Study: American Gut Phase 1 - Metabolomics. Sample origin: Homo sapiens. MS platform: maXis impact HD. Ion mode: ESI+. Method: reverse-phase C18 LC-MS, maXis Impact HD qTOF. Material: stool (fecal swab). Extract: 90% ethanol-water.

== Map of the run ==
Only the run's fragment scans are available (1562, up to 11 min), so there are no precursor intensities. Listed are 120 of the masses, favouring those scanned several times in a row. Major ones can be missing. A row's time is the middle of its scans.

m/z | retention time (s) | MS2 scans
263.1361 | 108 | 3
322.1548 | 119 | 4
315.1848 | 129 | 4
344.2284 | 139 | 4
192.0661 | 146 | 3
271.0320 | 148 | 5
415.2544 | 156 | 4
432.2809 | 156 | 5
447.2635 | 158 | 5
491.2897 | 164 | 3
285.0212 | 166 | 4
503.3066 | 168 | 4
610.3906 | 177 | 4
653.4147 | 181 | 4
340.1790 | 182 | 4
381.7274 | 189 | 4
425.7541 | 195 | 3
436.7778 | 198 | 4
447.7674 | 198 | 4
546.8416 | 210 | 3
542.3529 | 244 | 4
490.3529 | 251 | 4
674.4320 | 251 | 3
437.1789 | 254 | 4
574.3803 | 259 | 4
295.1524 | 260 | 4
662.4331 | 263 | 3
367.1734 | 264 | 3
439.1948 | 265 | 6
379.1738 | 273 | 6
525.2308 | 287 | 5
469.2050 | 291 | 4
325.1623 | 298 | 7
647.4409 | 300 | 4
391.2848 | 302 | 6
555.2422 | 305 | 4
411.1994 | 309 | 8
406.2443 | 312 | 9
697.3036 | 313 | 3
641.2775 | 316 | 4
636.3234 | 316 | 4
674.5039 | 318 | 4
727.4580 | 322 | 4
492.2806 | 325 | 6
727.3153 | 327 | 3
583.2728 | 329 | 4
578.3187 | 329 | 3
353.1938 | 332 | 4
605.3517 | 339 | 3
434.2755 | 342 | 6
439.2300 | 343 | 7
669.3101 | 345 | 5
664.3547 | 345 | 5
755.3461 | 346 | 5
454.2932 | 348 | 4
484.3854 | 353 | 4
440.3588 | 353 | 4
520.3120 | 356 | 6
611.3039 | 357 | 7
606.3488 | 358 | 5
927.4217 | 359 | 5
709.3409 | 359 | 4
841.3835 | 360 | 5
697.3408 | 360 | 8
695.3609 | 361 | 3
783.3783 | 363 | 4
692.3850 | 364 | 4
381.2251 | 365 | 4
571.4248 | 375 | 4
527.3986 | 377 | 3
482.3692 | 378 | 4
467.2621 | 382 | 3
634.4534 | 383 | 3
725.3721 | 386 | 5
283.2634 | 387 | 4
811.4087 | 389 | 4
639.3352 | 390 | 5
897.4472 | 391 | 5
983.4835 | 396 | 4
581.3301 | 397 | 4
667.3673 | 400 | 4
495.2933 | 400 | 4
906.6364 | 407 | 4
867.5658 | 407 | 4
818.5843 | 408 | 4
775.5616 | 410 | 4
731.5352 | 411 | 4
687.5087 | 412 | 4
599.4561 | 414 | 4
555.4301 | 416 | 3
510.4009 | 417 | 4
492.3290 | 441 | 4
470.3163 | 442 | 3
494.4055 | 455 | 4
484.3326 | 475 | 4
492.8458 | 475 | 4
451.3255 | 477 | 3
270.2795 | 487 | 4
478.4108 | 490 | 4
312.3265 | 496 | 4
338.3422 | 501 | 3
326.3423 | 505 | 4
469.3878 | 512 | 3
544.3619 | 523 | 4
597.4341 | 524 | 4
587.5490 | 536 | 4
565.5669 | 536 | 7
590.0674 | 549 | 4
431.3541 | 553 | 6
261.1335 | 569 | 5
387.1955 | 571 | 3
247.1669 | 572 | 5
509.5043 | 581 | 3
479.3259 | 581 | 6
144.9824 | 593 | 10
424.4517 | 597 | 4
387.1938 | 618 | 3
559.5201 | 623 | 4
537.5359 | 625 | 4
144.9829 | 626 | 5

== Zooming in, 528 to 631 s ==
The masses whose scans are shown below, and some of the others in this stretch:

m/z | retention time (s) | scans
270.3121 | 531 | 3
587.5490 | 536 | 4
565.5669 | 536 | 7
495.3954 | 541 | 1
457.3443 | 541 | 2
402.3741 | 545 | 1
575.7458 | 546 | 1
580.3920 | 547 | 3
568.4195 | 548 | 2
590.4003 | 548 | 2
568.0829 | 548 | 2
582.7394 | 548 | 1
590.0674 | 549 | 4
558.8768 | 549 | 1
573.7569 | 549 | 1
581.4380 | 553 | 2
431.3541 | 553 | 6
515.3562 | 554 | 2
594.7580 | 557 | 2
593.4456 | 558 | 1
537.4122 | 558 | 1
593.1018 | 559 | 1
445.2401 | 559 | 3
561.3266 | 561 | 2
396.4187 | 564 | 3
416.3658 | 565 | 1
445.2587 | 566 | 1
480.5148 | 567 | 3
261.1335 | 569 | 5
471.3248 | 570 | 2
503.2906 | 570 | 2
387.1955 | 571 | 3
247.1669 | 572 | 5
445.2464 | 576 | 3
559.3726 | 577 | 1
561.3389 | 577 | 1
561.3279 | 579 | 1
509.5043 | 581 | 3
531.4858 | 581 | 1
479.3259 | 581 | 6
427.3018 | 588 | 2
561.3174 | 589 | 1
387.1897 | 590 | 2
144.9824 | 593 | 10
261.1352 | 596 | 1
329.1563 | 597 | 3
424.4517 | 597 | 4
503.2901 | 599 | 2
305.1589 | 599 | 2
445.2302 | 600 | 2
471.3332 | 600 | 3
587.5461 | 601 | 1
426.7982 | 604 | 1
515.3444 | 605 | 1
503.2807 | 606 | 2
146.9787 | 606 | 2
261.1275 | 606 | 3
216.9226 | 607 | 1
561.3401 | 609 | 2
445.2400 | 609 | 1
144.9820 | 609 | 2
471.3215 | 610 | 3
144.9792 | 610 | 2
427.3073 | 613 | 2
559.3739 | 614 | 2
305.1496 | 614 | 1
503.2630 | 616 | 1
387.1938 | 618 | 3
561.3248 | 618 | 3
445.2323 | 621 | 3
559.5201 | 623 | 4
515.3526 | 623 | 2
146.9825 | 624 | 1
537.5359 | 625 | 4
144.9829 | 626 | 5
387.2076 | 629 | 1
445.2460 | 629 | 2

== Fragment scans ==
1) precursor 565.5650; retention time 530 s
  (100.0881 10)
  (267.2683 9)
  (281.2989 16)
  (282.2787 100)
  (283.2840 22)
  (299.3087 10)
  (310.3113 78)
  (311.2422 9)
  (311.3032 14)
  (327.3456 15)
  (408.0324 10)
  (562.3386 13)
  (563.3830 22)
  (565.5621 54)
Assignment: Tentative composition C36H73N2O2+. (p = 0.58).
Annotated peaks:
m/z 565.5621 C36H73N2O2+ precursor
m/z 311.3032 C19H39N2O+
m/z 310.3113 C20H40NO+
m/z 282.2787 C18H36NO+
m/z 267.2683 C18H35O+
Candidates for C36H72N2O2 [M+H]+, with the chance of each:
N-[2-(hexadecanoylamino)ethyl]octadecanamide, CCCCCCCCCCCCCCCCCC(=O)NCCNC(=O)CCCCCCCCCCCCCCC 0.19
N-[4-(hexadecanoylamino)butyl]hexadecanamide, CCCCCCCCCCCCCCCC(=O)NCCCCNC(=O)CCCCCCCCCCCCCCC 0.04
none of these 0.77

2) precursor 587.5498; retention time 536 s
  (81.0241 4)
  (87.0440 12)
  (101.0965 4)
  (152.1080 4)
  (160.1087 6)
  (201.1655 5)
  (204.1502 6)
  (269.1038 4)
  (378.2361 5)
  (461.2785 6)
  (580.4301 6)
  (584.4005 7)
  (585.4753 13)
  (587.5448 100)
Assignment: Tentative composition C36H72N2NaO2+. This ion alone may not settle the call.

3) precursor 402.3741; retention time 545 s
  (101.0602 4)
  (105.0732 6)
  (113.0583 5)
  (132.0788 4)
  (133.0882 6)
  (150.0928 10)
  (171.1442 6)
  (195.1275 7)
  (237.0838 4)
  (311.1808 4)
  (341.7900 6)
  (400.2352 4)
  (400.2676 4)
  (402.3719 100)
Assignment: Tentative composition C27H48NO+. This scan alone may not settle the call.

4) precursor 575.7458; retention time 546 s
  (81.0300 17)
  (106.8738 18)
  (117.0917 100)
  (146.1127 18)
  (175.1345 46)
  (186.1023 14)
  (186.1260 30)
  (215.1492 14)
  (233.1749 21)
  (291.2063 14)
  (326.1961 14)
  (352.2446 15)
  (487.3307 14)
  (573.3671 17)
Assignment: Small ions: 117.0917 C6H13O2+. No formula scored well. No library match.

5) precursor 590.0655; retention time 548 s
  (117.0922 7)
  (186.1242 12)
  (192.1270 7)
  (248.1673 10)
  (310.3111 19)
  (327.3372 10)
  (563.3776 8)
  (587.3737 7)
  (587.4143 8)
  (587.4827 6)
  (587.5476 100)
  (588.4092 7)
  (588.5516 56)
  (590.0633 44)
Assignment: Likely inorganic or metal-containing ion. This scan alone may not settle the call. (p = 0.74)

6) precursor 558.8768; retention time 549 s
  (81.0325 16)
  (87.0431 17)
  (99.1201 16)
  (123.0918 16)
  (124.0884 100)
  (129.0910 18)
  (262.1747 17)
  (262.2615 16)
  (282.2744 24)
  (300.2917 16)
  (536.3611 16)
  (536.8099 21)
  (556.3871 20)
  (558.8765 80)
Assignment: Small ions: 129.0910 C7H13O2+, 123.0918 C7H11N2+, 87.0431 C4H7O2+. No formula scored well. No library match.

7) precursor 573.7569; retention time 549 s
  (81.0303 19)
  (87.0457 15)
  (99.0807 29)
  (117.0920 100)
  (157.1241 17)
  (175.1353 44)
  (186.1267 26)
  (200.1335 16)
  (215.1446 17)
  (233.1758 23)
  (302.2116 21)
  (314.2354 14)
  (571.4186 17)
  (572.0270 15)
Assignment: Small ions: 99.0807 C6H11O+. No formula scored well. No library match.

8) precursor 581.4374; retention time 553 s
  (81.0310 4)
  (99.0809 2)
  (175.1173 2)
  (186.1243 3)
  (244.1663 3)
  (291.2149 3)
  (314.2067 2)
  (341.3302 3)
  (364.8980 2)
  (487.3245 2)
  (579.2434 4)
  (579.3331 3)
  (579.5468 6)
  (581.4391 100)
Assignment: Tentative composition C32H62NaO7+. This ion alone may not settle the call.

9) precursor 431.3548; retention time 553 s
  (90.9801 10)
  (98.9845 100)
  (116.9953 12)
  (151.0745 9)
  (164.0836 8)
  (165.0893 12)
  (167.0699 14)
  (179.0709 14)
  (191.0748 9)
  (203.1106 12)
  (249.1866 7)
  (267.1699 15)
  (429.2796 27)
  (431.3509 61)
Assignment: Tentative composition C28H47O3+. This scan alone may not settle the call. Much of the strong signal is not assigned to this ion.

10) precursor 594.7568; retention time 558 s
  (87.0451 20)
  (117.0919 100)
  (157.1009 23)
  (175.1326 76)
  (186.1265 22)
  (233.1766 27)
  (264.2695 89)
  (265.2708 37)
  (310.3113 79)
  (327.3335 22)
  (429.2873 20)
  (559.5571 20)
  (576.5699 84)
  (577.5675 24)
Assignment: Small ions: 157.1009 C12H13+. No formula scored well. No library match.

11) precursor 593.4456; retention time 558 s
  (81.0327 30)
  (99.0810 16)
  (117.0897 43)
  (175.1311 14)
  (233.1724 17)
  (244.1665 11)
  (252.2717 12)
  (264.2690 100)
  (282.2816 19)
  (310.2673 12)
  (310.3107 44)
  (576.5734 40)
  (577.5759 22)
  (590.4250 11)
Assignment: Small ions: 99.0810 C6H11O+. No formula scored well. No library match.

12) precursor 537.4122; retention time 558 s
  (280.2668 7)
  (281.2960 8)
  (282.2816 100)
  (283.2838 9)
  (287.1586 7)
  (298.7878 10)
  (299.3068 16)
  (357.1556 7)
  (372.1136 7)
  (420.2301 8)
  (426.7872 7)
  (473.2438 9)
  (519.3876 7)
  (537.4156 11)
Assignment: Tentative composition C30H58NaO6+. This ion alone may not settle the call. Much of the strong signal is not assigned to this ion.

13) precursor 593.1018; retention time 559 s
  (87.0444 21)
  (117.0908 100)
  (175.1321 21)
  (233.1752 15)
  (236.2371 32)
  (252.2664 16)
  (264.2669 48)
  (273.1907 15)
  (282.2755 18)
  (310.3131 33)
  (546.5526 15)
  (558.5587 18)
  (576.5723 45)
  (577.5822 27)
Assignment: Small ions: 87.0444 C4H7O2+. No formula scored well. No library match.

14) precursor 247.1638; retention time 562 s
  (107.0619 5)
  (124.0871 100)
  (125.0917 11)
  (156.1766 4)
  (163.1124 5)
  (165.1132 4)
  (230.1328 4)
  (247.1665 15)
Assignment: Tentative composition C11H23N2O4+. This scan alone may not settle the call. (p = 0.71)

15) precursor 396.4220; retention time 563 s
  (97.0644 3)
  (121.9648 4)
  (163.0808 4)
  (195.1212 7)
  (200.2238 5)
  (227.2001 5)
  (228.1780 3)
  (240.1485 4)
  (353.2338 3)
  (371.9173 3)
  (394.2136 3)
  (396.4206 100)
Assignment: Tentative composition C26H54NO+. This scan alone may not settle the call.

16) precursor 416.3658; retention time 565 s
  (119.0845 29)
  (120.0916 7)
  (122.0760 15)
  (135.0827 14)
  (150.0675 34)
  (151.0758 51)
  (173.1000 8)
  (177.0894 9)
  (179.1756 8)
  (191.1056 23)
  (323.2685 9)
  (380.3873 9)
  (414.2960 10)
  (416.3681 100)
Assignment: Precursor loses HCl to 380.3873. Small ions: 151.0758 C9H11O2+, 119.0845 C9H11+. No formula scored well. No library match.

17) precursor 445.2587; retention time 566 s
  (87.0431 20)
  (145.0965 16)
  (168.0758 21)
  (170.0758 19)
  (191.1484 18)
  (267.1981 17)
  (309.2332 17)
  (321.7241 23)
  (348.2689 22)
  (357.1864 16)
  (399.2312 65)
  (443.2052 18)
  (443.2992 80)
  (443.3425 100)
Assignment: Small ions: 168.0758 C7H10N3O2+, 145.0965 C6H13N2O2+, 87.0431 C4H7O2+. No formula scored well. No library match.

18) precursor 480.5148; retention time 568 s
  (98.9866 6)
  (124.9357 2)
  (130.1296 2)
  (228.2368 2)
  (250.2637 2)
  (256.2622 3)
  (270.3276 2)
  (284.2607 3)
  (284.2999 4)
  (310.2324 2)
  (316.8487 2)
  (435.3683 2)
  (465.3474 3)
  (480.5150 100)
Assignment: Tentative composition C32H66NO+. This scan alone may not settle the call.

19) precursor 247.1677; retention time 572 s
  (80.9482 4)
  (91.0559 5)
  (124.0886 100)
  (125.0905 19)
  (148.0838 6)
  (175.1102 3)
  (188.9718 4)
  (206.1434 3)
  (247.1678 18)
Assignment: Ion formula C12H19N6+; adduct and structure open. This scan alone may not settle the call. Much of the strong signal is not assigned to this ion.

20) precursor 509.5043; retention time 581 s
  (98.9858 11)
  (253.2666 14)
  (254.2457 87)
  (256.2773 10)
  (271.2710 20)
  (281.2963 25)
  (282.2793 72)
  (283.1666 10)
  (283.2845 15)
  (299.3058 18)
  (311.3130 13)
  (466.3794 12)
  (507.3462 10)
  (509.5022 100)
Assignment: Tentative composition C32H65N2O2+. This scan alone may not settle the call.

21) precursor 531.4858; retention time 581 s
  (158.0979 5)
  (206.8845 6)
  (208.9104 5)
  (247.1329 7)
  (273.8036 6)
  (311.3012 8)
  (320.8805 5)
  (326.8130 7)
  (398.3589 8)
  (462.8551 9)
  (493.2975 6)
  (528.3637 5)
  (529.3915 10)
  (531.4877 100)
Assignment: Tentative composition C32H64N2NaO2+. This ion alone may not settle the call.

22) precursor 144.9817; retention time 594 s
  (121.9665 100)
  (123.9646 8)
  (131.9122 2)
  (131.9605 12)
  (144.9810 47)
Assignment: Likely inorganic or metal-containing ion. (p = 0.80)

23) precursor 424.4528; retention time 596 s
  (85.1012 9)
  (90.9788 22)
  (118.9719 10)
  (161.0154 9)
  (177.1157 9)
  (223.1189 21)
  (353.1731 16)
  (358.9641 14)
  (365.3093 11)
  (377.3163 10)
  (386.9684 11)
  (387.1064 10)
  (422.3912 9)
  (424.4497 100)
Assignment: Tentative composition C28H58NO+. This scan alone may not settle the call. Much of the strong signal is not assigned to this ion.

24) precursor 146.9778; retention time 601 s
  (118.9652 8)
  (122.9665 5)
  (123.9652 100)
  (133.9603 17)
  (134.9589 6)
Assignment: Likely inorganic or metal-containing ion. (p = 0.80)

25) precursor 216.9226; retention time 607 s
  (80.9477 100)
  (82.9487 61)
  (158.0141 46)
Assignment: Likely salt cluster ion: C2O2ClF3Na3+. This scan alone may not settle the call. (p = 0.95)

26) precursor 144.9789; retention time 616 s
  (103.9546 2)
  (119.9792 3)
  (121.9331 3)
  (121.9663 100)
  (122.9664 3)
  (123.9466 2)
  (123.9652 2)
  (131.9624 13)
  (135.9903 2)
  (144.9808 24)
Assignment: Likely inorganic or metal-containing ion. (p = 0.80)

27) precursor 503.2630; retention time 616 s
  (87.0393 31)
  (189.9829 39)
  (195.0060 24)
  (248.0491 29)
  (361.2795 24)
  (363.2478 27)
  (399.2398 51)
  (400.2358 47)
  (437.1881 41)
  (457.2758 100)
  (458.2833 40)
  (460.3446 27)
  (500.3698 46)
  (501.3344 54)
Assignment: Tentative composition C26H40NaO8+. This scan alone may not settle the call.

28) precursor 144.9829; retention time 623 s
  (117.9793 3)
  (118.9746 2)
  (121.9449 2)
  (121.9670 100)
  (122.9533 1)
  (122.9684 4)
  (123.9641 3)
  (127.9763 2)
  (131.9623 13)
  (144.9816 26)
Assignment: Likely inorganic or metal-containing ion. (p = 0.80)

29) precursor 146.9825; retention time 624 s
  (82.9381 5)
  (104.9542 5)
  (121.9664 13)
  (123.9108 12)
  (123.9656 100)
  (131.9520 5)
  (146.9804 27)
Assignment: Likely inorganic or metal-containing ion. This scan alone may not settle the call. (p = 0.71)

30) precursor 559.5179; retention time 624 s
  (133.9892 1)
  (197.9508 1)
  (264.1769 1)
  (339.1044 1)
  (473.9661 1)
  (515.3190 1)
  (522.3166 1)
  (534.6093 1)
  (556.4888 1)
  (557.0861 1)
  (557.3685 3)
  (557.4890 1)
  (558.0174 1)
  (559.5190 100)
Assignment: Tentative composition C34H68N2NaO2+. This ion alone may not settle the call.

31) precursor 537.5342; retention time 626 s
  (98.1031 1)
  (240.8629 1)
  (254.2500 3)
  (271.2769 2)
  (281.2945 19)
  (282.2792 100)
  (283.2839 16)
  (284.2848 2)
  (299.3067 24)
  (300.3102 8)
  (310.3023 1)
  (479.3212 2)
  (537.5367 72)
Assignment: Tentatively N-[2-(hexadecanoylamino)ethyl]hexadecanamide, CCCCCCCCCCCCCCCC(=O)NCCNC(=O)CCCCCCCCCCCCCCC or a related isomer (C34H68N2O2, [M+H]+). (p = 0.68).
Annotated peaks:
m/z 537.5367 C34H69N2O2+ precursor
m/z 299.3067 C18H39N2O+
m/z 282.2792 C18H36NO+
m/z 281.2945 C18H37N2+

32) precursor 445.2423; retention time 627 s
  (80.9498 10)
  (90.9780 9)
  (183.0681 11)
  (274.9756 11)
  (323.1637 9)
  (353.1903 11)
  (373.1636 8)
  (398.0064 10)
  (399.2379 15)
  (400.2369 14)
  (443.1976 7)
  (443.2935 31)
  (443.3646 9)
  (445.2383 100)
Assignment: Tentative composition C27H30FN4O+. This scan alone may not settle the call.

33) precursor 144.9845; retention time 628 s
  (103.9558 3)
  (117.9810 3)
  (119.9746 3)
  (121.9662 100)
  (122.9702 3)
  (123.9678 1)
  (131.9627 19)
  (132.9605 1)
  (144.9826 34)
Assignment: Likely inorganic or metal-containing ion. This scan alone may not settle the call. (p = 0.66)

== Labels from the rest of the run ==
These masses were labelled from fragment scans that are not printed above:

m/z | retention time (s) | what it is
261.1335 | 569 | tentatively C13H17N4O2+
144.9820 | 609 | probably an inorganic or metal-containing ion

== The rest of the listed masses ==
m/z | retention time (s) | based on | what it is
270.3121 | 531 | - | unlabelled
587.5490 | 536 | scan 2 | tentatively C36H72N2NaO2+
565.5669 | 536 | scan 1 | tentatively C36H73N2O2+
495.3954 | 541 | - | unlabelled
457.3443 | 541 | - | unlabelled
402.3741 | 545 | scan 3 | tentatively C27H48NO+
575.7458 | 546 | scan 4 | unlabelled
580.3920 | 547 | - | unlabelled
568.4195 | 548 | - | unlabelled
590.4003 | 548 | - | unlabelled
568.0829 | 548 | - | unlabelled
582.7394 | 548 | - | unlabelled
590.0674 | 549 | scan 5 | probably an inorganic or metal-containing ion
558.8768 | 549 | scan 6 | unlabelled
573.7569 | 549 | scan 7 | unlabelled
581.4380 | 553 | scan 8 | tentatively C32H62NaO7+
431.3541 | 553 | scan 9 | tentatively C28H47O3+ (the spectrum may be mixed)
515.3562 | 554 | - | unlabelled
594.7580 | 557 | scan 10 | unlabelled
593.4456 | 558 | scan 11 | unlabelled
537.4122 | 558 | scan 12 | tentatively C30H58NaO6+ (the spectrum may be mixed)
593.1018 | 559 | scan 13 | unlabelled
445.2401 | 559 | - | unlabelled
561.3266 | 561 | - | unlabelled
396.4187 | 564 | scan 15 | tentatively C26H54NO+
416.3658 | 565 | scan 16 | unlabelled
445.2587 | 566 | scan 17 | unlabelled
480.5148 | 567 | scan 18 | tentatively C32H66NO+
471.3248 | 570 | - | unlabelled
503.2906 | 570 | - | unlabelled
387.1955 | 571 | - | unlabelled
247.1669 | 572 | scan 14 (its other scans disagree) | tentatively C11H23N2O4+
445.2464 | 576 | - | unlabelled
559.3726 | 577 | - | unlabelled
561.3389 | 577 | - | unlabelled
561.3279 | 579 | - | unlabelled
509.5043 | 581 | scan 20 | tentatively C32H65N2O2+
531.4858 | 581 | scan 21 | tentatively C32H64N2NaO2+
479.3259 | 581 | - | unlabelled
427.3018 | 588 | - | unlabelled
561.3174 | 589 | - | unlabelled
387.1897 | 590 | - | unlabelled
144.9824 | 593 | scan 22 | probably an inorganic or metal-containing ion
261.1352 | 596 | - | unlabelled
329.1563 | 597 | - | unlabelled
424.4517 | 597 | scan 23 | tentatively C28H58NO+ (the spectrum may be mixed)
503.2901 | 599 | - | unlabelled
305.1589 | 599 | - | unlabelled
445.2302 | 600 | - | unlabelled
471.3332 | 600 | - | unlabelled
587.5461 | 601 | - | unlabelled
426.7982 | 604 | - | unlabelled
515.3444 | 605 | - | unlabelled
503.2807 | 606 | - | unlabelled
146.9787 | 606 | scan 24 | probably an inorganic or metal-containing ion
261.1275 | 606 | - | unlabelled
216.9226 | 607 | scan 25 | probably a salt cluster ion
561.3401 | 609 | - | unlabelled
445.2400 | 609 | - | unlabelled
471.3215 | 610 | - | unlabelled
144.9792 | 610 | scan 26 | probably an inorganic or metal-containing ion
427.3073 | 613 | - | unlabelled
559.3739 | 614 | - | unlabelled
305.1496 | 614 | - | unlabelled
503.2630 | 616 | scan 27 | tentatively C26H40NaO8+
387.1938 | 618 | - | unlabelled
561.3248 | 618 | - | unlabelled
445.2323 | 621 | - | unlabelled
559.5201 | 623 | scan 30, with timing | probably [M+Na]+ of the molecule that gives 537.5359 (tentatively N-[2-(hexadecanoylamino)ethyl]hexadecanamide or an isomer), usually a lab contaminant
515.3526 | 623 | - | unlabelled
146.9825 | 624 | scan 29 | probably an inorganic or metal-containing ion
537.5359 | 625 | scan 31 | tentatively N-[2-(hexadecanoylamino)ethyl]hexadecanamide or an isomer, C34H68N2O2 [M+H]+, usually a lab contaminant
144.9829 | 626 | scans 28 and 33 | probably an inorganic or metal-containing ion
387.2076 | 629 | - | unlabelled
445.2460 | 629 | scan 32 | tentatively C27H30FN4O+

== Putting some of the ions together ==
- At 625 s, 2 masses probably come from one molecule, tentatively N-[2-(hexadecanoylamino)ethyl]hexadecanamide or an isomer (C34H68N2O2), usually a lab contaminant: 537.5359 [M+H]+ and 559.5201 [M+Na]+.